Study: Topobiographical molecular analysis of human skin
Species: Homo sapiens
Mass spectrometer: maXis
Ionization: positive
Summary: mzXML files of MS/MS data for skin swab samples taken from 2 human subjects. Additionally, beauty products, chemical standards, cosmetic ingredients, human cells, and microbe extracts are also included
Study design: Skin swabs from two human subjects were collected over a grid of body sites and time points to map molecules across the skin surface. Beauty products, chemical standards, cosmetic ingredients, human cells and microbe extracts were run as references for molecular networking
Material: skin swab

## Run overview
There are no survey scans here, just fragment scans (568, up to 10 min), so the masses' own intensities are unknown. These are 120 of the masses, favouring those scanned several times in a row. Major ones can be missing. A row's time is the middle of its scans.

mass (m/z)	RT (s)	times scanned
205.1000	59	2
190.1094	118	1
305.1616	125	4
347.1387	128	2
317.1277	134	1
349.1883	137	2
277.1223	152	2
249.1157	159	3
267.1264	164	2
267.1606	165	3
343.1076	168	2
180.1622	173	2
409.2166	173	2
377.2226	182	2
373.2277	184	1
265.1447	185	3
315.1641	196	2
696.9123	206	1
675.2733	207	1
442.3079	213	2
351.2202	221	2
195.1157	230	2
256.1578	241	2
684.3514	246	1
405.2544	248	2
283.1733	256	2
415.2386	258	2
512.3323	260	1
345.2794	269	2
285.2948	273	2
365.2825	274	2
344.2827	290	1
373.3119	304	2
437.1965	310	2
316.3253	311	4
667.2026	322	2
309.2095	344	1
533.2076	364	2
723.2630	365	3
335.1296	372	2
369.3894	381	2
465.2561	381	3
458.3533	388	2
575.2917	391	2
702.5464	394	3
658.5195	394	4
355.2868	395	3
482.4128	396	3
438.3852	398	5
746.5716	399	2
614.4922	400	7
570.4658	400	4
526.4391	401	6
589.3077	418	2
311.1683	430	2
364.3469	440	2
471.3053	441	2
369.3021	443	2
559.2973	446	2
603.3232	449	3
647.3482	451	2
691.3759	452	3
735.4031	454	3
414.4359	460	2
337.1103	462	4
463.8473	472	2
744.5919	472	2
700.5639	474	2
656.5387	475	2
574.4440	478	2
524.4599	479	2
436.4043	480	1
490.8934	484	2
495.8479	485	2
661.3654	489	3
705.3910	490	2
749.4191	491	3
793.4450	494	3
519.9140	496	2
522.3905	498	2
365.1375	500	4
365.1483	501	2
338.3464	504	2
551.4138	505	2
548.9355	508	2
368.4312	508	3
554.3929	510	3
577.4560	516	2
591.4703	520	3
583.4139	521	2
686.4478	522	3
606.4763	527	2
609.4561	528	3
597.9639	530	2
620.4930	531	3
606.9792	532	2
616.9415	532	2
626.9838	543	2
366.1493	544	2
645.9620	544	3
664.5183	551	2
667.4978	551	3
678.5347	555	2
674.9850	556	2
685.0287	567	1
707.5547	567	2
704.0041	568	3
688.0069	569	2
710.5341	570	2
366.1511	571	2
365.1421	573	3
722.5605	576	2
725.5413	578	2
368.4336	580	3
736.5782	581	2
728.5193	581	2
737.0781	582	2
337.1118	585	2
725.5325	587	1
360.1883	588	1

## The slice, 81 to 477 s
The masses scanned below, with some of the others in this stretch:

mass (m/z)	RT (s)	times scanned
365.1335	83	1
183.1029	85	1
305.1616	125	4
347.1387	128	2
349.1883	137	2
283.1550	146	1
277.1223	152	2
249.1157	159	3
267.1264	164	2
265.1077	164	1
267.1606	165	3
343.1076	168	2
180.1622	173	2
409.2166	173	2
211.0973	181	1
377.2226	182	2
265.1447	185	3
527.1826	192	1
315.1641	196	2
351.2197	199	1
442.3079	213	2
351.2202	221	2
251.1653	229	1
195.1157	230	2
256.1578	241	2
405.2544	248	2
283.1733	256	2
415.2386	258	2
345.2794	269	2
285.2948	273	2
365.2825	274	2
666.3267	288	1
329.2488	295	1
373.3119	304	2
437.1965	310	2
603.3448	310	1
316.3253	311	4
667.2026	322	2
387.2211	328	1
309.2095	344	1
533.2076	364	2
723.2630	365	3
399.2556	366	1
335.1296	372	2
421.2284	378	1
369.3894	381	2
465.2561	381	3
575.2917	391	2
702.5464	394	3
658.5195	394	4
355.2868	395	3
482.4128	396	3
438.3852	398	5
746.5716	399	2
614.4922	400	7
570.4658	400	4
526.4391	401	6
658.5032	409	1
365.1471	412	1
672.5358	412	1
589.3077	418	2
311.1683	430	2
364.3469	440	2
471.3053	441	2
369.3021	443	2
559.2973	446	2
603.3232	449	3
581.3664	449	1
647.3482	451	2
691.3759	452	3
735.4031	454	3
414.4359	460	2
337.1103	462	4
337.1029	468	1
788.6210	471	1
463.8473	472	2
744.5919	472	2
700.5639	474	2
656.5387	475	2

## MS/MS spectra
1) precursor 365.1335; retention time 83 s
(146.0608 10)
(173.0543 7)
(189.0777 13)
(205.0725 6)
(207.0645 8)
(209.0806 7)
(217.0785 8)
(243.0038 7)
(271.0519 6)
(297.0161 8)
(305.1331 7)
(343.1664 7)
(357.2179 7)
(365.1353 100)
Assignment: The ion is C20H22NaO5+. Another ion of the same compound would help confirm this.

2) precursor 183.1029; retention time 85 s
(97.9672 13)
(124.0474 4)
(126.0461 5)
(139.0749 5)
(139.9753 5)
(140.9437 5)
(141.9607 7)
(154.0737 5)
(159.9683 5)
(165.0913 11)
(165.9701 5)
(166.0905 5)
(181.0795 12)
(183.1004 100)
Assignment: Tentative composition C10H15O3+. This scan alone may not settle the call.

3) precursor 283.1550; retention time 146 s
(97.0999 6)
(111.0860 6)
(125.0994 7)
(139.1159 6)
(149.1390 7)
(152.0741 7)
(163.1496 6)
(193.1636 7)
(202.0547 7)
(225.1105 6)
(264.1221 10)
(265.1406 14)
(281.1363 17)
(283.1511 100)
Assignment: Tentative composition C15H23O5+. This scan alone may not settle the call.

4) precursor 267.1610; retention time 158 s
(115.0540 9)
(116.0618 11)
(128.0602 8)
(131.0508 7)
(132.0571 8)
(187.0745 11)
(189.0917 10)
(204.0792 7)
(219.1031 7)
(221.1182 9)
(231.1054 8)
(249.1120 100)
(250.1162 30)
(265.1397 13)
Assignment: Likely metal adduct ion. Confidence 0.56.

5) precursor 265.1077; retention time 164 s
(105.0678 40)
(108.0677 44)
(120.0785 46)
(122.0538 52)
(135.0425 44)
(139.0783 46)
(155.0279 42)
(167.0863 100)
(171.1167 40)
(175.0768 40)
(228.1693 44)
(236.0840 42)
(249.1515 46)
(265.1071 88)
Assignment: Tentative composition C14H17O5+. This scan alone may not settle the call.

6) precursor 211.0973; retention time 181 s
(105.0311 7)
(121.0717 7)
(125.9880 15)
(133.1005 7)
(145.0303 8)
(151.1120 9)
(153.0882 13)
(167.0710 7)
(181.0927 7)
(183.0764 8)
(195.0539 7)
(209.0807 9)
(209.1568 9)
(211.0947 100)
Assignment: Tentative composition C11H15O4+. This scan alone may not settle the call.

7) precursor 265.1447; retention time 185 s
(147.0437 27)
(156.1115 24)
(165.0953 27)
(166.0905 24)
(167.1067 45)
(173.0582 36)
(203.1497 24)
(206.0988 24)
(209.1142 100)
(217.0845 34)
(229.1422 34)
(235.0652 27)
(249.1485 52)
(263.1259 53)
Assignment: Tentative composition C15H21O4+. This scan alone may not settle the call.

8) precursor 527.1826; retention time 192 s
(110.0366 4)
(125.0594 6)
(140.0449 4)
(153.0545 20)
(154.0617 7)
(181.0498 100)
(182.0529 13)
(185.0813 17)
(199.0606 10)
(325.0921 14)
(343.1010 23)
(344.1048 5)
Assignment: Tentatively COc1cc(C(=O)OCC2OC(Oc3cc(OC)c(OC)c(OC)c3)C(O)C(O)C2O)cc(OC)c1O or a related isomer (C24H30O13, [M+H]+). Confidence 0.53. Class: Tannins.
Structure candidates for C24H30O13 [M+H]+, most likely first:
  COc1cc(C(=O)OCC2OC(Oc3cc(OC)c(OC)c(OC)c3)C(O)C(O)C2O)cc(OC)c1O (0.12)
  COc1cc(OC)c(OC2OC(COC(=O)c3cc(OC)c(O)c(OC)c3)C(O)C(O)C2O)c(OC)c1 (in silico) (0.04)
  something else (0.84)
Peak formulas, by exact mass:
  343.1010: C15H19O9+
  325.0921: C15H17O8+
  199.0606: C9H11O5+
  185.0813: C9H13O4+
  181.0498: C9H9O4+
  153.0545: C8H9O3+
  125.0594: C7H9O2+

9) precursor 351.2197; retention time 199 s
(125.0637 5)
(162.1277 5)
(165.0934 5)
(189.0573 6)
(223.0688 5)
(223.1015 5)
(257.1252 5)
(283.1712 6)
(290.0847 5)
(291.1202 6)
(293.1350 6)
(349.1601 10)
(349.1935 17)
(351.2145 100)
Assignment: Tentative composition C20H31O5+. This scan alone may not settle the call.

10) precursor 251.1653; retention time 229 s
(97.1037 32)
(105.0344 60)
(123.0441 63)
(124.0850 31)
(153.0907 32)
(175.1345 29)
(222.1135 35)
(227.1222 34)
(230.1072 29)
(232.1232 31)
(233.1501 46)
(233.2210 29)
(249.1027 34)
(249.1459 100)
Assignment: Tentative composition C15H23O3+. This scan alone may not settle the call.

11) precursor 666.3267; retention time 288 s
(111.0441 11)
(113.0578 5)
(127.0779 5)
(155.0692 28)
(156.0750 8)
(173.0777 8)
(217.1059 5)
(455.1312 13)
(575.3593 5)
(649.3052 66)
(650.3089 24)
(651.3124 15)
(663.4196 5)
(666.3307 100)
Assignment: Ion C30H52NO15+, likely [M+NH4]+ of C30H48O15; structure open. This scan alone may not settle the call. Confidence 0.79.
Structure candidates for C30H48O15 [M+NH4]+, most likely first:
  O=C1CCCCC(=O)OCCOCCOC(=O)CCCCC(=O)OCCOCCOC(=O)CCCCC(=O)OCCOCCO1 (in silico) (0.15)
  something else (0.85)
Peak formulas, by exact mass:
  666.3307: precursor
  649.3052: C30H49O15+
  217.1059: C10H17O5+
  155.0692: C8H11O3+
  113.0578: C6H9O2+
  111.0441: C6H7O2+

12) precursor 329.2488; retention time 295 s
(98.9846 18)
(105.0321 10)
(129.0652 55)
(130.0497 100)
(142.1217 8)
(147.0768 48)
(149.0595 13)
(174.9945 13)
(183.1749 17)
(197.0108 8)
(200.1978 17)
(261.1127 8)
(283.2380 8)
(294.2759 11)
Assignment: Tentative composition C22H33O2+. Much of the strong signal is not assigned to this ion.

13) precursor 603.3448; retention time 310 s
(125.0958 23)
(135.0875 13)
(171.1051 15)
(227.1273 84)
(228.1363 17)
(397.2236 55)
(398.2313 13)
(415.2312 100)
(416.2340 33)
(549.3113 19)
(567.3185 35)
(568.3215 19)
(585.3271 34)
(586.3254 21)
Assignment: Tentative composition C30H51O12+.
Peak formulas, by exact mass:
  585.3271: C30H49O11+
  567.3185: C30H47O10+
  415.2312: C21H35O8+
  397.2236: C21H33O7+
  227.1273: C12H19O4+
  125.0958: C8H13O+

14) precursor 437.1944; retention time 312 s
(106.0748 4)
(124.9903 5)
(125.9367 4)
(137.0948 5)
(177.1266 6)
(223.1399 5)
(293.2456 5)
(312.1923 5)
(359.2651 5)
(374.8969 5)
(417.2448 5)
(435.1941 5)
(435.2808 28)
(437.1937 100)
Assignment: Tentative composition C24H30NaO6+. Another ion of the same compound would help confirm this.

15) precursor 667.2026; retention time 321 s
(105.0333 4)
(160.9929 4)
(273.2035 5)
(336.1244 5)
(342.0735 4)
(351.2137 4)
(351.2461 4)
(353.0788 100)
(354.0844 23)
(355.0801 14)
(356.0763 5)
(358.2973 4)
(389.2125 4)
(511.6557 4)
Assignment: Tentative composition C32H36NaO14+. This scan alone may not settle the call. Confidence 0.78.
Peak formulas, by exact mass:
  105.0333: C7H5O+

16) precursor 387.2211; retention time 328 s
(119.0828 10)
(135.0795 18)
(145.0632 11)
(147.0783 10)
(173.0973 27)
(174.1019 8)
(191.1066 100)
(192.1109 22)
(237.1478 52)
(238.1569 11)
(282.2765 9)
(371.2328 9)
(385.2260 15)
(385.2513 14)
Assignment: Tentative composition C23H31O5+. Confidence 0.53.
Structure candidates for C23H30O5 [M+H]+, most likely first:
  CCOCC(O)COc1ccc(C(C)(C)c2ccc(OCC3CO3)cc2)cc1 (0.32)
  something else (0.68)
Peak formulas, by exact mass:
  237.1478: C14H21O3+
  191.1066: C12H15O2+
  147.0783: C10H11O+
  145.0632: C10H9O+
  135.0795: C9H11O+

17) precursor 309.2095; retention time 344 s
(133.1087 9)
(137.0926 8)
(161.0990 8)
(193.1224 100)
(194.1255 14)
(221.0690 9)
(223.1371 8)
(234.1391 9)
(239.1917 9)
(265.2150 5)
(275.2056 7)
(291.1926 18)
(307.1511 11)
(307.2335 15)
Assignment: Tentatively the lipid FA 18:4;O2 (C18H28O4, [M+H]+). Confidence 0.61.
Peak formulas, by exact mass:
  291.1926: C18H27O3+
  265.2150: C17H29O2+
  193.1224: C12H17O2+

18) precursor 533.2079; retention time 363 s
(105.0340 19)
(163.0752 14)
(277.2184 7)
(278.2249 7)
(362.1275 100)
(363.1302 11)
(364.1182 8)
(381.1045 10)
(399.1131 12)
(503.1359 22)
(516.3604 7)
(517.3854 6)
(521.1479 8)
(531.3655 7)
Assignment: Likely C#CCN(Cc1cc2c(=O)[nH]c(C)nc2cc1C)c1ccc(C(=O)NC(CCc2nn[nH]n2)C(=O)O)c(F)c1 (C26H25FN8O4, [M+H]+). Confidence 0.77.
Structure candidates for C26H25FN8O4 [M+H]+, most likely first:
  C#CCN(Cc1cc2c(=O)[nH]c(C)nc2cc1C)c1ccc(C(=O)NC(CCc2nn[nH]n2)C(=O)O)c(F)c1 (0.77)
  something else (0.23)

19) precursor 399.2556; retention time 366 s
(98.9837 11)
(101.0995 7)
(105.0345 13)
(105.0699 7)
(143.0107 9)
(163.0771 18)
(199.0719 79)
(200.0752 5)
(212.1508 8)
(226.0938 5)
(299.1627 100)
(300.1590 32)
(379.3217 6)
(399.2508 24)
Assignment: Likely Tri(butoxyethyl)phosphate, CCCCOCCOP(=O)(OCCOCCCC)OCCOCCCC or a close isomer (C18H39O7P, [M+H]+). Confidence 0.71.
Structure candidates for C18H39O7P [M+H]+, most likely first:
  Tri(butoxyethyl)phosphate, CCCCOCCOP(=O)(OCCOCCCC)OCCOCCCC (0.47)
  tris[1-(2-methylpropoxy)ethyl] phosphate, CC(C)COC(C)OP(=O)(OC(C)OCC(C)C)OC(C)OCC(C)C (0.09)
  tris(1-propoxypropyl) phosphate, CCCOC(CC)OP(=O)(OC(CC)OCCC)OC(CC)OCCC (0.05)
  something else (0.39)
Peak formulas, by exact mass:
  399.2508: precursor
  299.1627: C12H28O6P+
  105.0699: C8H9+
  105.0345: C7H5O+
  98.9837: H4O4P+

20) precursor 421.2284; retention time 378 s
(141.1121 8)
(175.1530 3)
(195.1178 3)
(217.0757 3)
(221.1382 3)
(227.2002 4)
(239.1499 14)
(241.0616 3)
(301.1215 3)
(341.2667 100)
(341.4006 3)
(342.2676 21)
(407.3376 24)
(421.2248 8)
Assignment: Tentatively Tri(butoxyethyl)phosphate, CCCCOCCOP(=O)(OCCOCCCC)OCCOCCCC (C18H39O7P, [M+Na]+). This scan alone may not settle the call. Confidence 0.61.
Structure candidates for C18H39O7P [M+Na]+, most likely first:
  Tri(butoxyethyl)phosphate, CCCCOCCOP(=O)(OCCOCCCC)OCCOCCCC (0.61)
  something else (0.39)
Peak formulas, by exact mass:
  341.2667: C18H38NaO4+

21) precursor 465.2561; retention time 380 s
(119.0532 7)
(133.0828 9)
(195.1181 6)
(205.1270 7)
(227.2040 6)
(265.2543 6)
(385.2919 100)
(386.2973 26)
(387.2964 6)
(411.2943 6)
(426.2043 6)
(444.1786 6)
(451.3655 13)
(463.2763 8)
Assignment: Tentatively CCCCCCCCCCCCOCCOCCOCCOCCOP(=O)(O)O or a related isomer (C20H43O8P, [M+Na]+). Another ion of the same compound would help confirm this. Confidence 0.60.
Peak formulas, by exact mass:
  385.2919: C20H42NaO5+

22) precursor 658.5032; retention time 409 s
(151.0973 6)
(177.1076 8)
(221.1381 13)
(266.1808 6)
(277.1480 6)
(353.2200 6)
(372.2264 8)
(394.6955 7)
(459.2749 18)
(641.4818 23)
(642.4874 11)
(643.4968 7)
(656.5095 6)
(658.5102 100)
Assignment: The ion is C33H72NO11+. This scan alone may not settle the call.

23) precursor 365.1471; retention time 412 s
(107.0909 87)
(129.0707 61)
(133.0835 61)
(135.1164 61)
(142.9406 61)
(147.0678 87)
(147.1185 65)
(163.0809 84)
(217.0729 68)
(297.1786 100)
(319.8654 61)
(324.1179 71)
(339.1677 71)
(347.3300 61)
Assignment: Tentative composition C19H22N2NaO4+. Another ion of the same compound would help confirm this.

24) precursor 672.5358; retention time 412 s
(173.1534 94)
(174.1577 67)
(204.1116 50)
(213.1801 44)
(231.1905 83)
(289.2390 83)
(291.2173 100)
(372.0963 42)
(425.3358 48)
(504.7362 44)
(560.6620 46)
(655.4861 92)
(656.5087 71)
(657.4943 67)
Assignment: Tentative composition C36H75NNaO8+. Another ion of the same compound would help confirm this.

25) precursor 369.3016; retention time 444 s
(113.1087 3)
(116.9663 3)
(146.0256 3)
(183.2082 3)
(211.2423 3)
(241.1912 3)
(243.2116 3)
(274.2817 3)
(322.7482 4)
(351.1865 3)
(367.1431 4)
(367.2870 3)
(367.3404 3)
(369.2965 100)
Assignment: Tentative composition C22H41O4+. This scan alone may not settle the call.

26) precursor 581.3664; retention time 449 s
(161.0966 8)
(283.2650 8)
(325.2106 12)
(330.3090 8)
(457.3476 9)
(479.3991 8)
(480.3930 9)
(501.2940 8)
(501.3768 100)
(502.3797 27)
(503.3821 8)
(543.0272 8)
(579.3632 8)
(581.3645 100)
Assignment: Tentative composition C30H54NaO9+. Another ion of the same compound would help confirm this. Confidence 0.68.
Peak formulas, by exact mass:
  581.3645: precursor
  161.0966: C11H13O+

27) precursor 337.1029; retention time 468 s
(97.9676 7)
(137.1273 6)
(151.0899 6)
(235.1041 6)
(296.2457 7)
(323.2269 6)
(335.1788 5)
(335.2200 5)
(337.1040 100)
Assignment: The ion is C18H18NaO5+. Another ion of the same compound would help confirm this.

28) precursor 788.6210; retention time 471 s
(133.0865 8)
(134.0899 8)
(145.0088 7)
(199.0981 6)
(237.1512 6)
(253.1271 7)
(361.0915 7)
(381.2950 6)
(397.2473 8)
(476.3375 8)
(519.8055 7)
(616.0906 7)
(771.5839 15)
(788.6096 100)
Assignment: Tentative composition C44H87NO8P+. This scan alone may not settle the call.

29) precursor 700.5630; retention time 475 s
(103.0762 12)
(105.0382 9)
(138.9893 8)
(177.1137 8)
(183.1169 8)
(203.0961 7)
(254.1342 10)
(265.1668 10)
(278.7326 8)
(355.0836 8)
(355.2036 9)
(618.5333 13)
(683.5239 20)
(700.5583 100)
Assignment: Tentative composition C36H78NO11+. This scan alone may not settle the call.

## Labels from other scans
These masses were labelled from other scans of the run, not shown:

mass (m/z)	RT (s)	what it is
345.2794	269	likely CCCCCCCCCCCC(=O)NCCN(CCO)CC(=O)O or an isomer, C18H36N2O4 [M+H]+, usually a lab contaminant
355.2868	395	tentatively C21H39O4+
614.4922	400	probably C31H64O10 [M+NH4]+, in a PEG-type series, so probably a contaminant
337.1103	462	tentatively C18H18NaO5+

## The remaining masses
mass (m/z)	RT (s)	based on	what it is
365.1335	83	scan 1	probably C20H22NaO5+
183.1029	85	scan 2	tentatively C10H15O3+
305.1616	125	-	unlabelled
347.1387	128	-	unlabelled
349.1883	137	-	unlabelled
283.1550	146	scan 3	tentatively C15H23O5+
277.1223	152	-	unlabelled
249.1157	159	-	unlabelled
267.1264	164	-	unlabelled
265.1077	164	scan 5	tentatively C14H17O5+
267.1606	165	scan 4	probably a metal adduct ion
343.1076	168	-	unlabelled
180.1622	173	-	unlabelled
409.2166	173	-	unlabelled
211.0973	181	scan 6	tentatively C11H15O4+
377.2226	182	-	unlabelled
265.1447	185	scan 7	tentatively C15H21O4+
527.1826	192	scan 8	tentatively COc1cc(C(=O)OCC2OC(Oc3cc(OC)c(OC)c(OC)c3)C(O)C(O)C2O)cc(OC)c1O or an isomer, C24H30O13 [M+H]+
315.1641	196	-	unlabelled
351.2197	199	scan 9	tentatively C20H31O5+
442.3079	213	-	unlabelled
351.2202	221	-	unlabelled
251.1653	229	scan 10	tentatively C15H23O3+
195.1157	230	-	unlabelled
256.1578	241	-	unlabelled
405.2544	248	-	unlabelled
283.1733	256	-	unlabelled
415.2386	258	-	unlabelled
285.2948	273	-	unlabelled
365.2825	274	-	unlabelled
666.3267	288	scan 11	probably C30H48O15 [M+NH4]+
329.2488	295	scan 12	tentatively C22H33O2+ (the spectrum may be mixed)
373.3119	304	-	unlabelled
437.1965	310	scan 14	tentatively C24H30NaO6+
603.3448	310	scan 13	tentatively C30H51O12+
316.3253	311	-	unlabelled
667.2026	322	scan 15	tentatively C32H36NaO14+
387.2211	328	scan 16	tentatively C23H31O5+
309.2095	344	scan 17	tentatively FA 18:4;O2, C18H28O4 [M+H]+
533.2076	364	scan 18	likely C#CCN(Cc1cc2c(=O)[nH]c(C)nc2cc1C)c1ccc(C(=O)NC(CCc2nn[nH]n2)C(=O)O)c(F)c1, C26H25FN8O4 [M+H]+
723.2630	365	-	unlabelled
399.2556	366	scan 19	likely Tri(butoxyethyl)phosphate or an isomer, C18H39O7P [M+H]+, usually a lab contaminant
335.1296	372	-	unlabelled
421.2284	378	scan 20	tentatively Tri(butoxyethyl)phosphate, C18H39O7P [M+Na]+, usually a lab contaminant
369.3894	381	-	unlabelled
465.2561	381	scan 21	tentatively CCCCCCCCCCCCOCCOCCOCCOCCOP(=O)(O)O or an isomer, C20H43O8P [M+Na]+, usually a lab contaminant
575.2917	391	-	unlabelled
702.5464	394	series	likely an ethoxylated polymer, one of a series 44.026 Da apart in neutral mass
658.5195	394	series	likely an ethoxylated polymer, one of a series 44.026 Da apart in neutral mass
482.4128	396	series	likely an ethoxylated polymer, one of a series 44.026 Da apart in neutral mass
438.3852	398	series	likely an ethoxylated polymer, one of a series 44.026 Da apart in neutral mass
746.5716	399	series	likely an ethoxylated polymer, one of a series 44.026 Da apart in neutral mass
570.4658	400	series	likely an ethoxylated polymer, one of a series 44.026 Da apart in neutral mass
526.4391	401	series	likely an ethoxylated polymer, one of a series 44.026 Da apart in neutral mass
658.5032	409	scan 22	probably C33H72NO11+
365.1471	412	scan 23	tentatively C19H22N2NaO4+
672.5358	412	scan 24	tentatively C36H75NNaO8+
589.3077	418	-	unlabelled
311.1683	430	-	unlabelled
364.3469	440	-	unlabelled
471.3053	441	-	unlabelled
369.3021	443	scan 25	tentatively C22H41O4+
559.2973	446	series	likely an ethoxylated polymer, one of a series 44.026 Da apart in neutral mass
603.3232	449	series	likely an ethoxylated polymer, one of a series 44.026 Da apart in neutral mass
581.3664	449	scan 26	tentatively C30H54NaO9+
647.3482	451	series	likely an ethoxylated polymer, one of a series 44.026 Da apart in neutral mass
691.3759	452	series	likely an ethoxylated polymer, one of a series 44.026 Da apart in neutral mass
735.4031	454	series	likely an ethoxylated polymer, one of a series 44.026 Da apart in neutral mass
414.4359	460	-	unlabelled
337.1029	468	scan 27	probably C18H18NaO5+
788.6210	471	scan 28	tentatively C44H87NO8P+
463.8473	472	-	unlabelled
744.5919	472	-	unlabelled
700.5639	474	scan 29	tentatively C36H78NO11+
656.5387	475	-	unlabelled